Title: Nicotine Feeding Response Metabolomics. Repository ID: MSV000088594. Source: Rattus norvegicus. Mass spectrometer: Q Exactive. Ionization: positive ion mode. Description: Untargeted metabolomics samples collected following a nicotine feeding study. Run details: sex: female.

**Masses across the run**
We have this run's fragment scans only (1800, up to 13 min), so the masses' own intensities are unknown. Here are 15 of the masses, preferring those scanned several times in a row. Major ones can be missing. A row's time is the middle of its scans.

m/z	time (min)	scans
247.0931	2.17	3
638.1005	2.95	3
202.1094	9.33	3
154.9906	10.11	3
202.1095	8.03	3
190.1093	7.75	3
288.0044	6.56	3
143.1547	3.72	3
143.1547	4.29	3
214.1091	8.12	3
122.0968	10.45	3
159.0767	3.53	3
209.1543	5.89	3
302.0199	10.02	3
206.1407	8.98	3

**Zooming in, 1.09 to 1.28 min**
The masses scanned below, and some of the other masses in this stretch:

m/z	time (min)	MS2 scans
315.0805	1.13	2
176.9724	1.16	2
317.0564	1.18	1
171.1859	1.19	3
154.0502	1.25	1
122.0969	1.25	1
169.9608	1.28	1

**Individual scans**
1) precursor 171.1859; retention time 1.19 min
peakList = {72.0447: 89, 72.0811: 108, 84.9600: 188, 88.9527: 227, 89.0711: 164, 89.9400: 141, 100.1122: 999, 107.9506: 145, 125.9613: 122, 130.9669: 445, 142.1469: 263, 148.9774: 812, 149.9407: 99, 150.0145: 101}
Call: Ion C10H23N2+, likely [M+H]+ of C10H22N2; structure open. Some main peaks are unassigned, so the spectrum may be mixed.

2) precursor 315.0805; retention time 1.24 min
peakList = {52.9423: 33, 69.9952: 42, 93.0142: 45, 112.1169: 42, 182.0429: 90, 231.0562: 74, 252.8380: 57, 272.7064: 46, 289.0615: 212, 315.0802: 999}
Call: Composition C10H16N2NaO8+; not identified further. This scan alone may not settle the call.

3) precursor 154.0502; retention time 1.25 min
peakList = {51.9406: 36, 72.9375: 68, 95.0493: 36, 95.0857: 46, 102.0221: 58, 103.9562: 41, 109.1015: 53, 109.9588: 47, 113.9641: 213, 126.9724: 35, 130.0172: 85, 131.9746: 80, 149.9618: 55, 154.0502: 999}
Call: Ion formula probably C7H8NO3+. This scan alone may not settle the call.

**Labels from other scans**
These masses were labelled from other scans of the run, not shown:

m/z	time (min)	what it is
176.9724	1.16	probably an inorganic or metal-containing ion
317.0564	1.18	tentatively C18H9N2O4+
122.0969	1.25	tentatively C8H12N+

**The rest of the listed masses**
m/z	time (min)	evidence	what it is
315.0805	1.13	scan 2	probably C10H16N2NaO8+
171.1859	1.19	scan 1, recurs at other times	probably C10H22N2 [M+H]+ (the spectrum may be mixed) (perhaps background, or a peak's tail)
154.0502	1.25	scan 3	tentatively C7H8NO3+
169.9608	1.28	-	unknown